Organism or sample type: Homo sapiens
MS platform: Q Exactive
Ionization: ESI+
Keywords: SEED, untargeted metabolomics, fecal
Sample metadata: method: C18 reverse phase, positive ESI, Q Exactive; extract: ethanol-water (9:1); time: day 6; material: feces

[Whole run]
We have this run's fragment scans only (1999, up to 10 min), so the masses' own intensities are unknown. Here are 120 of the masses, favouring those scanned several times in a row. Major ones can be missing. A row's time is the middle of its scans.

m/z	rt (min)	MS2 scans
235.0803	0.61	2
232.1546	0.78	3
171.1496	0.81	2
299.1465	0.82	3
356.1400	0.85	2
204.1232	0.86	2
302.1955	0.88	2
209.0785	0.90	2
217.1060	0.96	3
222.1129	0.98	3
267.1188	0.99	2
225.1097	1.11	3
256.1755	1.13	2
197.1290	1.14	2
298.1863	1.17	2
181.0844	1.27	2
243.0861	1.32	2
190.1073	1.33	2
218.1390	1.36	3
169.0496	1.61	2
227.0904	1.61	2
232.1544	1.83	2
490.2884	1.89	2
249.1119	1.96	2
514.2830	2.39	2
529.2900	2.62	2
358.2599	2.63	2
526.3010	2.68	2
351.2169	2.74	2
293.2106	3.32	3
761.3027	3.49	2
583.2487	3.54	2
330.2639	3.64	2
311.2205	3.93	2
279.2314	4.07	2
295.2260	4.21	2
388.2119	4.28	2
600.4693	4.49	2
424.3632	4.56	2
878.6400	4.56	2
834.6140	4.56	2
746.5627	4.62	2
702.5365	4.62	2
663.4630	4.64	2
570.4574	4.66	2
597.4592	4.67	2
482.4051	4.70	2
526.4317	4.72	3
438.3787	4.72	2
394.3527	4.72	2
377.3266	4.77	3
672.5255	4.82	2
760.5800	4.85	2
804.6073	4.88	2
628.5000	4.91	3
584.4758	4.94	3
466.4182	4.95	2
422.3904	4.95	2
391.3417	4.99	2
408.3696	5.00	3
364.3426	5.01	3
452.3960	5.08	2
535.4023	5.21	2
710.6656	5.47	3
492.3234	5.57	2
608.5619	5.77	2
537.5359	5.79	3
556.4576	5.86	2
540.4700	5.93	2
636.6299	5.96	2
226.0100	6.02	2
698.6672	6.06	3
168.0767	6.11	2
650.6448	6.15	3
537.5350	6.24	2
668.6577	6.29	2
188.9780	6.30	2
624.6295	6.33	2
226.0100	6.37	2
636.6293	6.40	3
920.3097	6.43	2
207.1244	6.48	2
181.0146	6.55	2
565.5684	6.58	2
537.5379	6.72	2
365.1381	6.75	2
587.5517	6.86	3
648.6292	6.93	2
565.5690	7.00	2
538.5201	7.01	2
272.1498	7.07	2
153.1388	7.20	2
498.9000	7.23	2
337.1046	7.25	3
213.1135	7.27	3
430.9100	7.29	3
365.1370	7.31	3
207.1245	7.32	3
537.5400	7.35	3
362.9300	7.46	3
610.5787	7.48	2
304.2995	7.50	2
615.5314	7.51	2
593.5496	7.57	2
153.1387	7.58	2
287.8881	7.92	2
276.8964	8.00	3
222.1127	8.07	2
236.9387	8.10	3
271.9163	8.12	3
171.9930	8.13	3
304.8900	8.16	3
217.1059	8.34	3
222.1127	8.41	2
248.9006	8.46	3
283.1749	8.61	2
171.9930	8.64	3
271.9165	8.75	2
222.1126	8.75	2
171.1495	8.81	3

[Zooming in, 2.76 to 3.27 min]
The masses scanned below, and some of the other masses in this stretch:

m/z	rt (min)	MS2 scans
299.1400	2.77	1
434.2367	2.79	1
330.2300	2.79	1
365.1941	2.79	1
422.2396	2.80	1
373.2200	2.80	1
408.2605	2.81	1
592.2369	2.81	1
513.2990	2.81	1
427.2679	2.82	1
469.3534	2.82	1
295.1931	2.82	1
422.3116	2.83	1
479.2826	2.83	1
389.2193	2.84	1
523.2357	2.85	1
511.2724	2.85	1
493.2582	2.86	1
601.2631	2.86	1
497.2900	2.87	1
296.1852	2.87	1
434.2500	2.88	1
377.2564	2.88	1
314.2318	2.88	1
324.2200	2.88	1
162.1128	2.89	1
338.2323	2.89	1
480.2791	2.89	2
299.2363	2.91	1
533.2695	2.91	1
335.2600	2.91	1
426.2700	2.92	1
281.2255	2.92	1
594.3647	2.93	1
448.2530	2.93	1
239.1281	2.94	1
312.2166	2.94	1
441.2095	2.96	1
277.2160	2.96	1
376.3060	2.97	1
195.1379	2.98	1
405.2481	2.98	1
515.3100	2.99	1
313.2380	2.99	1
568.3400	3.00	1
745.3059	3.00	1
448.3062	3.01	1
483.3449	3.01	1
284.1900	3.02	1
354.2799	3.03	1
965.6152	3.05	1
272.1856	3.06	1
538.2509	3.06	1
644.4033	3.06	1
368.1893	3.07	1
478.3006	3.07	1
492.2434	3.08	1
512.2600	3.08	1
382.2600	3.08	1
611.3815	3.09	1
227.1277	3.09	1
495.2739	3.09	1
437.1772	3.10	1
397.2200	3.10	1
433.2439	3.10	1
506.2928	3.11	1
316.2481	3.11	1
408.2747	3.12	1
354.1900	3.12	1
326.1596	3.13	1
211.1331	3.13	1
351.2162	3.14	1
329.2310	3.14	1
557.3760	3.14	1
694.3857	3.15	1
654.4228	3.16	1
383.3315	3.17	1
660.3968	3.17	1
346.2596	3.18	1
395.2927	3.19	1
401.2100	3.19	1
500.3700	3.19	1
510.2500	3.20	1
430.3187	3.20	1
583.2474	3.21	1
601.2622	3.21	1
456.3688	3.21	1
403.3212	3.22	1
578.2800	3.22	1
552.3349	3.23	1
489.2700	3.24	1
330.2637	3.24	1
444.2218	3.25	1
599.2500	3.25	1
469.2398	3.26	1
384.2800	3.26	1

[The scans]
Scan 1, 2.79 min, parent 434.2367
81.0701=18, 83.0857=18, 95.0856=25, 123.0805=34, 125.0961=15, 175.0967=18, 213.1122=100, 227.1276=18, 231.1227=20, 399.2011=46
Tentative composition C20H36NO9+.
Peak assignments:
- 81.0701 C6H9+
- 83.0857 C6H11+
- 95.0856 C7H11+
- 123.0805 C8H11O+
- 125.0961 C8H13O+
- 175.0967 C8H15O4+
- 213.1122 C11H17O4+
- 227.1276 C12H19O4+
- 231.1227 C11H19O5+
- 399.2011 C20H31O8+ loss of H2O + NH3

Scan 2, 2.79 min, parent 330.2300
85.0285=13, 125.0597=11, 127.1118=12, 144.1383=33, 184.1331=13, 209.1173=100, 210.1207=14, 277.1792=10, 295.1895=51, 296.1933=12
Ion formula C17H32NO5+; adduct and structure open.
Peak assignments:
- 85.0285 C4H5O2+
- 125.0597 C7H9O2+
- 127.1118 C8H15O+
- 184.1331 C10H18NO2+ loss of C7H14O3
- 277.1792 C17H25O3+ loss of 2 H2O + NH3
- 295.1895 C17H27O4+ loss of H2O + NH3

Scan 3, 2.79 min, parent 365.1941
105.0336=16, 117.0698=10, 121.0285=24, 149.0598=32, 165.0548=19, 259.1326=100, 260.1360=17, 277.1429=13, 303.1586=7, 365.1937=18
Tentative composition C20H29O6+. This scan alone may not settle the call.
Peak assignments:
- 105.0336 C7H5O+
- 117.0698 C9H9+
- 121.0285 C7H5O2+
- 149.0598 C9H9O2+
- 165.0548 C9H9O3+
- 259.1326 C16H19O3+ loss of C4H10O3
- 277.1429 C16H21O4+ loss of C4H8O2
- 303.1586 C18H23O4+ loss of C2H6O2
- 365.1937 precursor

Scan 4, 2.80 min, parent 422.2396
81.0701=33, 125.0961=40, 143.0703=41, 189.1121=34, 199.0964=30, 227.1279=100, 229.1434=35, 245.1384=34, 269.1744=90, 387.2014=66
Tentative composition C19H36NO9+.
Peak assignments:
- 81.0701 C6H9+
- 125.0961 C8H13O+
- 143.0703 C7H11O3+
- 189.1121 C9H17O4+
- 199.0964 C10H15O4+
- 227.1279 C12H19O4+ loss of C7H17NO5
- 229.1434 C12H21O4+ loss of C7H15NO5
- 245.1384 C12H21O5+ loss of C7H15NO4
- 269.1744 C15H25O4+ loss of C4H11NO5
- 387.2014 C19H31O8+ loss of H2O + NH3

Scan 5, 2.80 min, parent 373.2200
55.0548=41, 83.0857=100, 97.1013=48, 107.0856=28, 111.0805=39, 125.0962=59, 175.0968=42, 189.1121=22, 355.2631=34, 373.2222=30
Tentative composition C19H33O7+.
Peak assignments:
- 55.0548 C4H7+
- 83.0857 C6H11+
- 97.1013 C7H13+
- 107.0856 C8H11+
- 111.0805 C7H11O+
- 125.0962 C8H13O+
- 175.0968 C8H15O4+ loss of C11H18O3
- 189.1121 C9H17O4+ loss of C10H16O3
- 373.2222 precursor

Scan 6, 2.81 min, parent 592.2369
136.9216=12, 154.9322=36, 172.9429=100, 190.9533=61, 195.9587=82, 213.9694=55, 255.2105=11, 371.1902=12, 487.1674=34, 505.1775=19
No formula scored well. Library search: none.

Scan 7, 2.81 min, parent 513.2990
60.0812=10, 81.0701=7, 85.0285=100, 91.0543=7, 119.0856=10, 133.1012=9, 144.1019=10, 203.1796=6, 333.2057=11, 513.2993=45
Fragments with one fitting formula: 133.1012 C10H13+, 119.0856 C9H11+, 91.0543 C7H7+, 85.0285 C4H5O2+, 81.0701 C6H9+, 60.0812 C3H10N+. Often a marker: 85.0285 (the acylcarnitine marker); isomers are possible. Formula candidates: C26H45N2O6S+ 0.40. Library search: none.

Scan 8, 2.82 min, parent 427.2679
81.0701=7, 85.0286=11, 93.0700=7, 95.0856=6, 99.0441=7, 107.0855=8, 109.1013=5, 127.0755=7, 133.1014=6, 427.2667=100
Tentative composition C21H40NaO7+. This ion alone may not settle the call.
Peak assignments:
- 81.0701 C6H9+
- 85.0286 C4H5O2+
- 93.0700 C7H9+
- 95.0856 C7H11+
- 99.0441 C5H7O2+
- 107.0855 C8H11+
- 109.1013 C8H13+
- 127.0755 C7H11O2+
- 133.1014 C10H13+
- 427.2667 precursor

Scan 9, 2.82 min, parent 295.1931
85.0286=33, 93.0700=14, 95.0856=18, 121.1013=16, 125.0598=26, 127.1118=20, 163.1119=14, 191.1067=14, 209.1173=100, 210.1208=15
Fragments with one fitting formula: 121.1013 C9H13+, 95.0856 C7H11+, 93.0700 C7H9+, 85.0286 C4H5O2+. No formula scored well. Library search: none.

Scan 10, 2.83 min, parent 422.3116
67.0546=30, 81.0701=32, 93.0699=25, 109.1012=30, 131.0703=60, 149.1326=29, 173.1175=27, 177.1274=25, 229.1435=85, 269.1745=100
Ion formula C21H44NO7+; adduct and structure open. Likely class: Fatty Acyls.
Peak assignments:
- 67.0546 C5H7+
- 81.0701 C6H9+
- 93.0699 C7H9+
- 109.1012 C8H13+
- 131.0703 C6H11O3+
- 149.1326 C11H17+
- 173.1175 C9H17O3+
- 177.1274 C12H17O+
- 229.1435 C12H21O4+

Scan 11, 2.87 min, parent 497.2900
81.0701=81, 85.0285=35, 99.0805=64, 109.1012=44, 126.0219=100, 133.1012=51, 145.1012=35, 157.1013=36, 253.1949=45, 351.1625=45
Fragments with one fitting formula: 157.1013 C12H13+, 145.1012 C11H13+, 133.1012 C10H13+, 109.1012 C8H13+, 85.0285 C4H5O2+, 81.0701 C6H9+. No formula scored well. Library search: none.

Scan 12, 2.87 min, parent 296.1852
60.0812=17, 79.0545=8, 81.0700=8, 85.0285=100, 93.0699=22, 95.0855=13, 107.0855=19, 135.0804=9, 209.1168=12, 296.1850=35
Ion formula C16H26NO4+; adduct and structure open.
Peak assignments:
- 60.0812 C3H10N+
- 79.0545 C6H7+
- 81.0700 C6H9+
- 85.0285 C4H5O2+
- 93.0699 C7H9+
- 95.0855 C7H11+
- 107.0855 C8H11+ loss of C8H15NO4
- 135.0804 C9H11O+ loss of C7H15NO3
- 209.1168 C12H17O3+ loss of C4H9NO
- 296.1850 precursor

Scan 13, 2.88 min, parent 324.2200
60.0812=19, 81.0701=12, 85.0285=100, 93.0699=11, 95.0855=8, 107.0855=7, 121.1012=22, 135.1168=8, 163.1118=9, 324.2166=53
Fragments with one fitting formula: 135.1168 C10H15+, 121.1012 C9H13+, 107.0855 C8H11+, 95.0855 C7H11+, 93.0699 C7H9+, 85.0285 C4H5O2+, 81.0701 C6H9+, 60.0812 C3H10N+. Often a marker: 85.0285 (the acylcarnitine marker); isomers are possible. Formula candidates: C15H34NO4S+ 0.39. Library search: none.

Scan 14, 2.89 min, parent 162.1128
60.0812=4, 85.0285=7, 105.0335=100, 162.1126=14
Ion formula C7H16NO3+; adduct and structure open. Some main peaks are unassigned, so the spectrum may be mixed.

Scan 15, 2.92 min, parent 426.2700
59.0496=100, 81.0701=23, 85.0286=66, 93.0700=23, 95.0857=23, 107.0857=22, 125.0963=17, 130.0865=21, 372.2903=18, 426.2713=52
Tentative composition C19H40NO9+. This ion alone may not settle the call.
Peak assignments:
- 59.0496 C3H7O+
- 81.0701 C6H9+
- 85.0286 C4H5O2+
- 93.0700 C7H9+
- 95.0857 C7H11+
- 107.0857 C8H11+
- 125.0963 C8H13O+
- 130.0865 C6H12NO2+
- 426.2713 precursor

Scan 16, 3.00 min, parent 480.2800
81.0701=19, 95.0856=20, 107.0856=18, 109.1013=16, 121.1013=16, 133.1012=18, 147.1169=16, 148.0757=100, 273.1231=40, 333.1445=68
Fragments with one fitting formula: 147.1169 C11H15+, 133.1012 C10H13+, 121.1013 C9H13+, 109.1013 C8H13+, 107.0856 C8H11+, 95.0856 C7H11+, 81.0701 C6H9+. No formula scored well. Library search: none.

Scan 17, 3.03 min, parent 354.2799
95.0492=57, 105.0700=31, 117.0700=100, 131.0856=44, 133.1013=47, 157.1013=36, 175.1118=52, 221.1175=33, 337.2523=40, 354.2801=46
Ion formula C24H36NO+; adduct and structure open. This ion alone may not settle the call.
Peak assignments:
- 95.0492 C6H7O+
- 105.0700 C8H9+
- 117.0700 C9H9+
- 131.0856 C10H11+
- 133.1013 C10H13+
- 157.1013 C12H13+ loss of C12H23NO
- 175.1118 C12H15O+ loss of C12H21N
- 337.2523 C24H33O+ loss of NH3
- 354.2801 precursor

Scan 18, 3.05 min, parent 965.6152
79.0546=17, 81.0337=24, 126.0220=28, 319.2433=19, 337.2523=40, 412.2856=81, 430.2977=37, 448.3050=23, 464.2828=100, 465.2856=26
Fragments with one fitting formula: 81.0337 C5H5O+, 79.0546 C6H7+. No formula scored well. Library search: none.

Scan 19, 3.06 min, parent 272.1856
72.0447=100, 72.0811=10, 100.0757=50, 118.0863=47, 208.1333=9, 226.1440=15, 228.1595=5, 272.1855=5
Ion formula C14H26NO4+; adduct and structure open.
Peak assignments:
- 72.0447 C3H6NO+
- 72.0811 C4H10N+
- 100.0757 C5H10NO+ loss of C9H16O3
- 118.0863 C5H12NO2+ loss of C9H14O2
- 208.1333 C12H18NO2+
- 226.1440 C12H20NO3+ loss of C2H6O
- 228.1595 C12H22NO3+ loss of C2H4O
- 272.1855 precursor

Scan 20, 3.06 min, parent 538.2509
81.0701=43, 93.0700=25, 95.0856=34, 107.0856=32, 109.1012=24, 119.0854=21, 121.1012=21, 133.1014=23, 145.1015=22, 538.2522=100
Formula candidates: C23H40NO13+ 0.83. Top candidate: [M+H]+ of C23H39NO13. Assuming C23H40NO13+: fragments: 145.1015 C11H13+, 133.1014 C10H13+, 121.1012 C9H13+, 119.0854 C9H11+, 109.1012 C8H13+, 107.0856 C8H11+, 95.0856 C7H11+, 93.0700 C7H9+, 81.0701 C6H9+. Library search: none.

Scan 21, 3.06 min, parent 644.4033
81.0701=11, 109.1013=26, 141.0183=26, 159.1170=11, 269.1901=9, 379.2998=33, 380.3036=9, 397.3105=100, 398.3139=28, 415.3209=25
Ion C33H58NO11+, likely [M+NH4]+ of C33H54O11; structure open.

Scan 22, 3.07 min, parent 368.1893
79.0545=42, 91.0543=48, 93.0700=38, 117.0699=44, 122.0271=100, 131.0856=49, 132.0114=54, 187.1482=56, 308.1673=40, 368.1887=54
Ion C19H30NO4S+, likely [M+H]+ of C19H29NO4S; structure open.
Peak assignments:
- 79.0545 C6H7+
- 91.0543 C7H7+
- 93.0700 C7H9+
- 117.0699 C9H9+
- 122.0271 C3H8NO2S+
- 131.0856 C10H11+
- 132.0114 C4H6NO2S+
- 187.1482 C14H19+ loss of C5H11NO4S
- 308.1673 C17H26NO2S+ loss of C2H4O2
- 368.1887 precursor

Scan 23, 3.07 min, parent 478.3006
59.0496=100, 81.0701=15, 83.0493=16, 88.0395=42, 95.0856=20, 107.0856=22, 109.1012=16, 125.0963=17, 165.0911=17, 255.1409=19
Tentative composition C23H44NO9+. This scan alone may not settle the call.
Peak assignments:
- 59.0496 C3H7O+
- 81.0701 C6H9+
- 83.0493 C5H7O+
- 95.0856 C7H11+
- 107.0856 C8H11+
- 109.1012 C8H13+
- 125.0963 C8H13O+
- 165.0911 C10H13O2+

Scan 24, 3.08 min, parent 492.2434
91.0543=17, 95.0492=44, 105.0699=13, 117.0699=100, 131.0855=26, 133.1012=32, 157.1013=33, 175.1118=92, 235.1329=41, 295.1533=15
Ion C22H38NO11+, likely [M+NH4]+ of C22H34O11; structure open.
Peak assignments:
- 91.0543 C7H7+
- 95.0492 C6H7O+
- 105.0699 C8H9+
- 117.0699 C9H9+
- 131.0855 C10H11+
- 133.1012 C10H13+
- 157.1013 C12H13+
- 175.1118 C12H15O+
- 235.1329 C14H19O3+
- 295.1533 C16H23O5+ loss of C6H15NO6

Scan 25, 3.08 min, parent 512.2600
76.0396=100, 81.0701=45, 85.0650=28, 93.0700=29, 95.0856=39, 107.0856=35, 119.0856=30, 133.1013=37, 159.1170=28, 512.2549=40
Fragments with one fitting formula: 159.1170 C12H15+, 133.1013 C10H13+, 119.0856 C9H11+, 107.0856 C8H11+, 95.0856 C7H11+, 93.0700 C7H9+, 85.0650 C5H9O+, 81.0701 C6H9+, 76.0396 C2H6NO2+. Formula candidates: C24H38N3O9+ 0.10. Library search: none.

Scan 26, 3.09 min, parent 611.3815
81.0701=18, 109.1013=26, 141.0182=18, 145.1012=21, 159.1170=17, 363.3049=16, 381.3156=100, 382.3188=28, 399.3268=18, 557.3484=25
Ion formula C33H55O10+; adduct and structure open. Likely class: Steroids and steroid derivatives.
Peak assignments:
- 81.0701 C6H9+
- 109.1013 C8H13+
- 141.0182 C6H5O4+
- 145.1012 C11H13+
- 159.1170 C12H15+
- 381.3156 C27H41O+
- 399.3268 C27H43O2+
- 557.3484 C33H49O7+ loss of 3 H2O

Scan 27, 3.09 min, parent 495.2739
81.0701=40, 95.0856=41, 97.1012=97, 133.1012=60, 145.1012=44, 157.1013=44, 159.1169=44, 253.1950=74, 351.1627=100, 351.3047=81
Fragments with one fitting formula: 159.1169 C12H15+, 157.1013 C12H13+, 145.1012 C11H13+, 133.1012 C10H13+, 97.1012 C7H13+, 95.0856 C7H11+, 81.0701 C6H9+. No formula scored well. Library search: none.

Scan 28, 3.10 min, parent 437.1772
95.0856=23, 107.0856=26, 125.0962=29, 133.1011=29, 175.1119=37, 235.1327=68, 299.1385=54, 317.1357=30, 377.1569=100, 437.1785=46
Ion C20H30NaO9+, likely [M+Na]+ of C20H30O9; structure open. This scan alone may not settle the call.
Peak assignments:
- 95.0856 C7H11+
- 107.0856 C8H11+
- 125.0962 C8H13O+
- 133.1011 C10H13+
- 175.1119 C12H15O+
- 235.1327 C14H19O3+
- 317.1357 C16H22NaO5+ loss of C4H8O4
- 377.1569 C18H26NaO7+ loss of C2H4O2
- 437.1785 precursor
Structure candidates for C20H30O9 [M+Na]+, most likely first:
- C=C(CCOC(C)=O)CC1CC(OC(C)=O)C(OC(C)=O)C(CCOC(C)=O)O1, p=0.09
- CC(=O)OC(C)CC(CC(CC1CC2CC(CC(=O)O2)O1)OC(C)=O)OC(C)=O (in silico), p=0.07
- CC(=O)OC(C)CC(CC(CC1CC(OC(C)=O)C=CO1)OC(C)=O)OC(C)=O (in silico), p=0.04
- C=CC(CC(COC(C)=O)OC(C)=O)OC(C=C)CC(COC(C)=O)OC(C)=O, p=0.03
- not listed, p=0.77

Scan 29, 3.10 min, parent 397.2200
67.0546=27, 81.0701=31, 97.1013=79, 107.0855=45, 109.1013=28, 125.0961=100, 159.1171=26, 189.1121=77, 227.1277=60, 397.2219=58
Fragments with one fitting formula: 159.1171 C12H15+, 109.1013 C8H13+, 107.0855 C8H11+, 97.1013 C7H13+, 81.0701 C6H9+, 67.0546 C5H7+. Formula candidates: C21H33O7+ 0.29. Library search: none.

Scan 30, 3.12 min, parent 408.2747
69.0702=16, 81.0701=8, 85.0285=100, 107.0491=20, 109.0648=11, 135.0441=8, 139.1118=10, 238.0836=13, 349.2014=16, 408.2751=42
acylcarnitine; CAR 16:4;O; C23H37NO5; [M+H]+.
Peak assignments:
- 69.0702 C5H9+
- 81.0701 C6H9+
- 85.0285 C4H5O2+
- 107.0491 C7H7O+
- 109.0648 C7H9O+
- 135.0441 C8H7O2+
- 139.1118 C9H15O+
- 238.0836 C12H14O5+•
- 349.2014 C20H29O5+ loss of C3H9N
- 408.2751 precursor

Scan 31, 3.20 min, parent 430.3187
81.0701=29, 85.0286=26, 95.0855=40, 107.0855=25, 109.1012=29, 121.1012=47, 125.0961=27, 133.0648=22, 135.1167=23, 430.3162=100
Lipid: CAR 16:1;O2 (C23H43NO6, [M+H]+).
Peak assignments:
- 81.0701 C6H9+
- 85.0286 C4H5O2+
- 95.0855 C7H11+
- 107.0855 C8H11+
- 109.1012 C8H13+
- 121.1012 C9H13+
- 125.0961 C8H13O+
- 133.0648 C9H9O+
- 135.1167 C10H15+
- 430.3162 precursor

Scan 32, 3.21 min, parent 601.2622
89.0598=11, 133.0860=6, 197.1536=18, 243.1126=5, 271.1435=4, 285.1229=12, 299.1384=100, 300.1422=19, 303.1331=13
Ion formula C33H37N4O7+; adduct and structure open. Likely class: Tetrapyrroles and derivatives.
Peak assignments:
- 197.1536 C12H21O2+
- 243.1126 C14H15N2O2+
- 271.1435 C16H19N2O2+
- 285.1229 C16H17N2O3+
- 299.1384 C17H19N2O3+
- 303.1331 C16H19N2O4+

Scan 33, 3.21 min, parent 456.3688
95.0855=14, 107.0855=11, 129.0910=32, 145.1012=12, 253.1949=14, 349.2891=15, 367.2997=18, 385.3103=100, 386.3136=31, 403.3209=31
[M+NH4]+ of C26H46O5; a weak lead is CC(O)C(O)CCC(C)C1CCC2C3C(O)CC4CC(O)CCC4(C)C3CC(O)C12C or something close to it. Likely class: Steroids and steroid derivatives.
Peak assignments:
- 95.0855 C7H11+
- 107.0855 C8H11+
- 129.0910 C7H13O2+
- 145.1012 C11H13+
- 367.2997 C26H39O+
- 385.3103 C26H41O2+
- 403.3209 C26H43O3+ loss of 2 H2O + NH3
Structure candidates for C26H46O5 [M+NH4]+, most likely first:
- CC(O)C(O)CCC(C)C1CCC2C3C(O)CC4CC(O)CCC4(C)C3CC(O)C12C, p=0.22
- CC(CCC(O)CCO)C1CCC2C3C(O)CC4CC(O)CCC4(C)C3CC(O)C12C, p=0.13
- not listed, p=0.65

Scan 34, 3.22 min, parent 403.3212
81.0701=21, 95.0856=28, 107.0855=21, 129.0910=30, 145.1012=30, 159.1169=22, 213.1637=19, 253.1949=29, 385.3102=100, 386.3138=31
Comes out with scan 33, and the two masses fit one molecule, C26H46O5, as [M+NH4]+ there and [M+H-2H2O]+ here. The ion is then C26H43O3+.
Peak assignments:
- 81.0701 C6H9+
- 95.0856 C7H11+
- 107.0855 C8H11+
- 129.0910 C7H13O2+
- 145.1012 C11H13+
- 159.1169 C12H15+
- 213.1637 C16H21+ loss of C10H22O3
- 385.3102 C26H41O2+ loss of H2O

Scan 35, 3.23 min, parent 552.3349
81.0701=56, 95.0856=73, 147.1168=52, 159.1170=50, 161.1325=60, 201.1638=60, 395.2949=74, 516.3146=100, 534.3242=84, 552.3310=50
Level 3: related to the [M+H]+ ion of Cys-UDCA, CC(CCC(=O)NC(CS)C(=O)O)C1CCC2C3C(O)CC4CC(O)CCC4(C)C3CCC12C, with +C3H4O (+56.0262 Da). That gives C30H49NO6S ([M+H]+). The link is tentative.
Peak assignments:
- 81.0701 C6H9+
- 95.0856 C7H11+
- 147.1168 C11H15+
- 159.1170 C12H15+
- 161.1325 C12H17+
- 201.1638 C15H21+
- 395.2949 C27H39O2+
- 516.3146 C30H46NO4S+ loss of 2 H2O
- 552.3310 precursor

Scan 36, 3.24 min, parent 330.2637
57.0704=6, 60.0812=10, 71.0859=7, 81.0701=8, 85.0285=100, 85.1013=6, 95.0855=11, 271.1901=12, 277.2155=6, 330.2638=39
CAR 11:0, C18H35NO4, [M+H]+; acylcarnitine by its class-specific fragments. Branching and the place of the chain on the backbone are not determined.
Peak assignments:
- 57.0704 C4H9+
- 60.0812 C3H10N+
- 71.0859 C5H11+
- 81.0701 C6H9+
- 85.0285 C4H5O2+
- 85.1013 C6H13+
- 95.0855 C7H11+
- 271.1901 C15H27O4+ loss of C3H9N
- 277.2155 C18H29O2+ loss of 2 H2O + NH3
- 330.2638 precursor

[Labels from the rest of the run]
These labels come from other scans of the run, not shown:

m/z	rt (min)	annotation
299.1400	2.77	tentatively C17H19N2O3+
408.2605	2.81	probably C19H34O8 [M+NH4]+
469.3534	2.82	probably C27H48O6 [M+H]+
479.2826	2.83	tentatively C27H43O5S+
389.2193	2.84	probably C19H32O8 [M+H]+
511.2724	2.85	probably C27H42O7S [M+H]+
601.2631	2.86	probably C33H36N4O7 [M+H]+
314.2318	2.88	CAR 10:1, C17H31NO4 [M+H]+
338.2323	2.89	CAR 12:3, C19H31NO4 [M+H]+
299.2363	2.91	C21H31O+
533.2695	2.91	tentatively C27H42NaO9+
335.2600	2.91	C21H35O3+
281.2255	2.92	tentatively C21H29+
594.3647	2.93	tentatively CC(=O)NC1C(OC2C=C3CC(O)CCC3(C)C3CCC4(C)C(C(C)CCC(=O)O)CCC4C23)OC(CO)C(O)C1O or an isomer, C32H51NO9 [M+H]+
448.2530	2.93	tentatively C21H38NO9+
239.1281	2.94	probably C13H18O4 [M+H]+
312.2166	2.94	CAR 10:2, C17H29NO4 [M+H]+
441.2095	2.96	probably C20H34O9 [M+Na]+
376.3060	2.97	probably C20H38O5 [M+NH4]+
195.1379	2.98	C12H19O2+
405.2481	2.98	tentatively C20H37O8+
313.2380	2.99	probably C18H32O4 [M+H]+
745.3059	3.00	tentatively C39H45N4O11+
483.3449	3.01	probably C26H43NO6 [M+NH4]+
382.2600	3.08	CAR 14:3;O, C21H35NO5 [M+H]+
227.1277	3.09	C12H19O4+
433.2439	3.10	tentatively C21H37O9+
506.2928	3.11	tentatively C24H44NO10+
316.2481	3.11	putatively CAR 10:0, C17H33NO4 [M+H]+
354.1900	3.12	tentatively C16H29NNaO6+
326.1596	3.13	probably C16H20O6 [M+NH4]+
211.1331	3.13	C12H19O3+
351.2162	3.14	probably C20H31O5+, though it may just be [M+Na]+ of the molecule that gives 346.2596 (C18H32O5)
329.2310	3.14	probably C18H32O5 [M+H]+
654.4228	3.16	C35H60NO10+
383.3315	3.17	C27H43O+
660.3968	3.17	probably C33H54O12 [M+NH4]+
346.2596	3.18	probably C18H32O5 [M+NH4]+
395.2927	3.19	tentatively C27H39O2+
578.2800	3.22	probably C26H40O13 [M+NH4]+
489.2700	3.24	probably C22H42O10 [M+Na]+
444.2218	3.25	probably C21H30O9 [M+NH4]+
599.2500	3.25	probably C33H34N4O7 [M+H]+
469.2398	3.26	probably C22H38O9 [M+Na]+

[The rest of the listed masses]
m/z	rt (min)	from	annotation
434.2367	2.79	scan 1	tentatively C20H36NO9+
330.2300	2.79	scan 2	C17H32NO5+
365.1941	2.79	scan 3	tentatively C20H29O6+
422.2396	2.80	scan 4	tentatively C19H36NO9+
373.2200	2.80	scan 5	tentatively C19H33O7+
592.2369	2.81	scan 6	unassigned
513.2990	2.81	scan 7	unassigned
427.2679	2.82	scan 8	tentatively C21H40NaO7+
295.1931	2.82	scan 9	unassigned
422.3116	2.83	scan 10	C21H44NO7+
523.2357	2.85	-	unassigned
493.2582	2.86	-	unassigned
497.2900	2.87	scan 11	unassigned
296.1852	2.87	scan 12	C16H26NO4+
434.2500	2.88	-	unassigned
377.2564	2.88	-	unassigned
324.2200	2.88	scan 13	unassigned
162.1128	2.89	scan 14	probably C7H16NO3+ (the spectrum may be mixed)
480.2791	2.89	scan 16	unassigned
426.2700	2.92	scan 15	tentatively C19H40NO9+
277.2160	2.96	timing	probably [M+H-2H2O]+ of the molecule that gives 313.2380 (C18H32O4)
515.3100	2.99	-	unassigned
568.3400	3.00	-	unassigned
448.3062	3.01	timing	probably [M+H-H2O]+ of the molecule that gives 483.3449 (C26H43NO6)
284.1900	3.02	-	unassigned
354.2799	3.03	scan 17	probably C24H36NO+
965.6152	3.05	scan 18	unassigned
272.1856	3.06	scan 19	C14H26NO4+
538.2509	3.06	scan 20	unassigned
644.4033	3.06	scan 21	probably C33H54O11 [M+NH4]+
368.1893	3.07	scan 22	probably C19H29NO4S [M+H]+
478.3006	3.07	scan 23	tentatively C23H44NO9+
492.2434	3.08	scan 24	probably C22H34O11 [M+NH4]+
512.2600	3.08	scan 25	unassigned
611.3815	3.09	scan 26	C33H55O10+
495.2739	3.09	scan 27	unassigned
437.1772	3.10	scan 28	probably C20H30O9 [M+Na]+
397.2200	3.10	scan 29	unassigned
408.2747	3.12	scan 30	CAR 16:4;O, C23H37NO5 [M+H]+
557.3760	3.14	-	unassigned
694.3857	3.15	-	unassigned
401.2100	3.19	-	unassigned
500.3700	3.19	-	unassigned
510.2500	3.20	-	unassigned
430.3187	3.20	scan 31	CAR 16:1;O2, C23H43NO6 [M+H]+
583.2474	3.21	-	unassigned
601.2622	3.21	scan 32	C33H37N4O7+
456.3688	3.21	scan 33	tentatively CC(O)C(O)CCC(C)C1CCC2C3C(O)CC4CC(O)CCC4(C)C3CC(O)C12C or an isomer, C26H46O5 [M+NH4]+
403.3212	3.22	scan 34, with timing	probably [M+H-2H2O]+ of the molecule that gives 456.3688 (C26H46O5)
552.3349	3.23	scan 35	probably C30H49NO6S [M+H]+
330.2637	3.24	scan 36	CAR 11:0, C18H35NO4 [M+H]+
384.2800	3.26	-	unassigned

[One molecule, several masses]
- At 2.99 min, 2 masses probably come from one molecule, C18H32O4: 313.2380 [M+H]+ and 277.2160 [M+H-2H2O]+.
- At 3.01 min, 2 masses probably come from one molecule, C26H43NO6: 483.3449 [M+NH4]+ and 448.3062 [M+H-H2O]+.
- At 3.21 min, 2 masses probably come from one molecule, tentatively CC(O)C(O)CCC(C)C1CCC2C3C(O)CC4CC(O)CCC4(C)C3CC(O)C12C or an isomer (C26H46O5): 456.3688 [M+NH4]+ and 403.3212 [M+H-2H2O]+.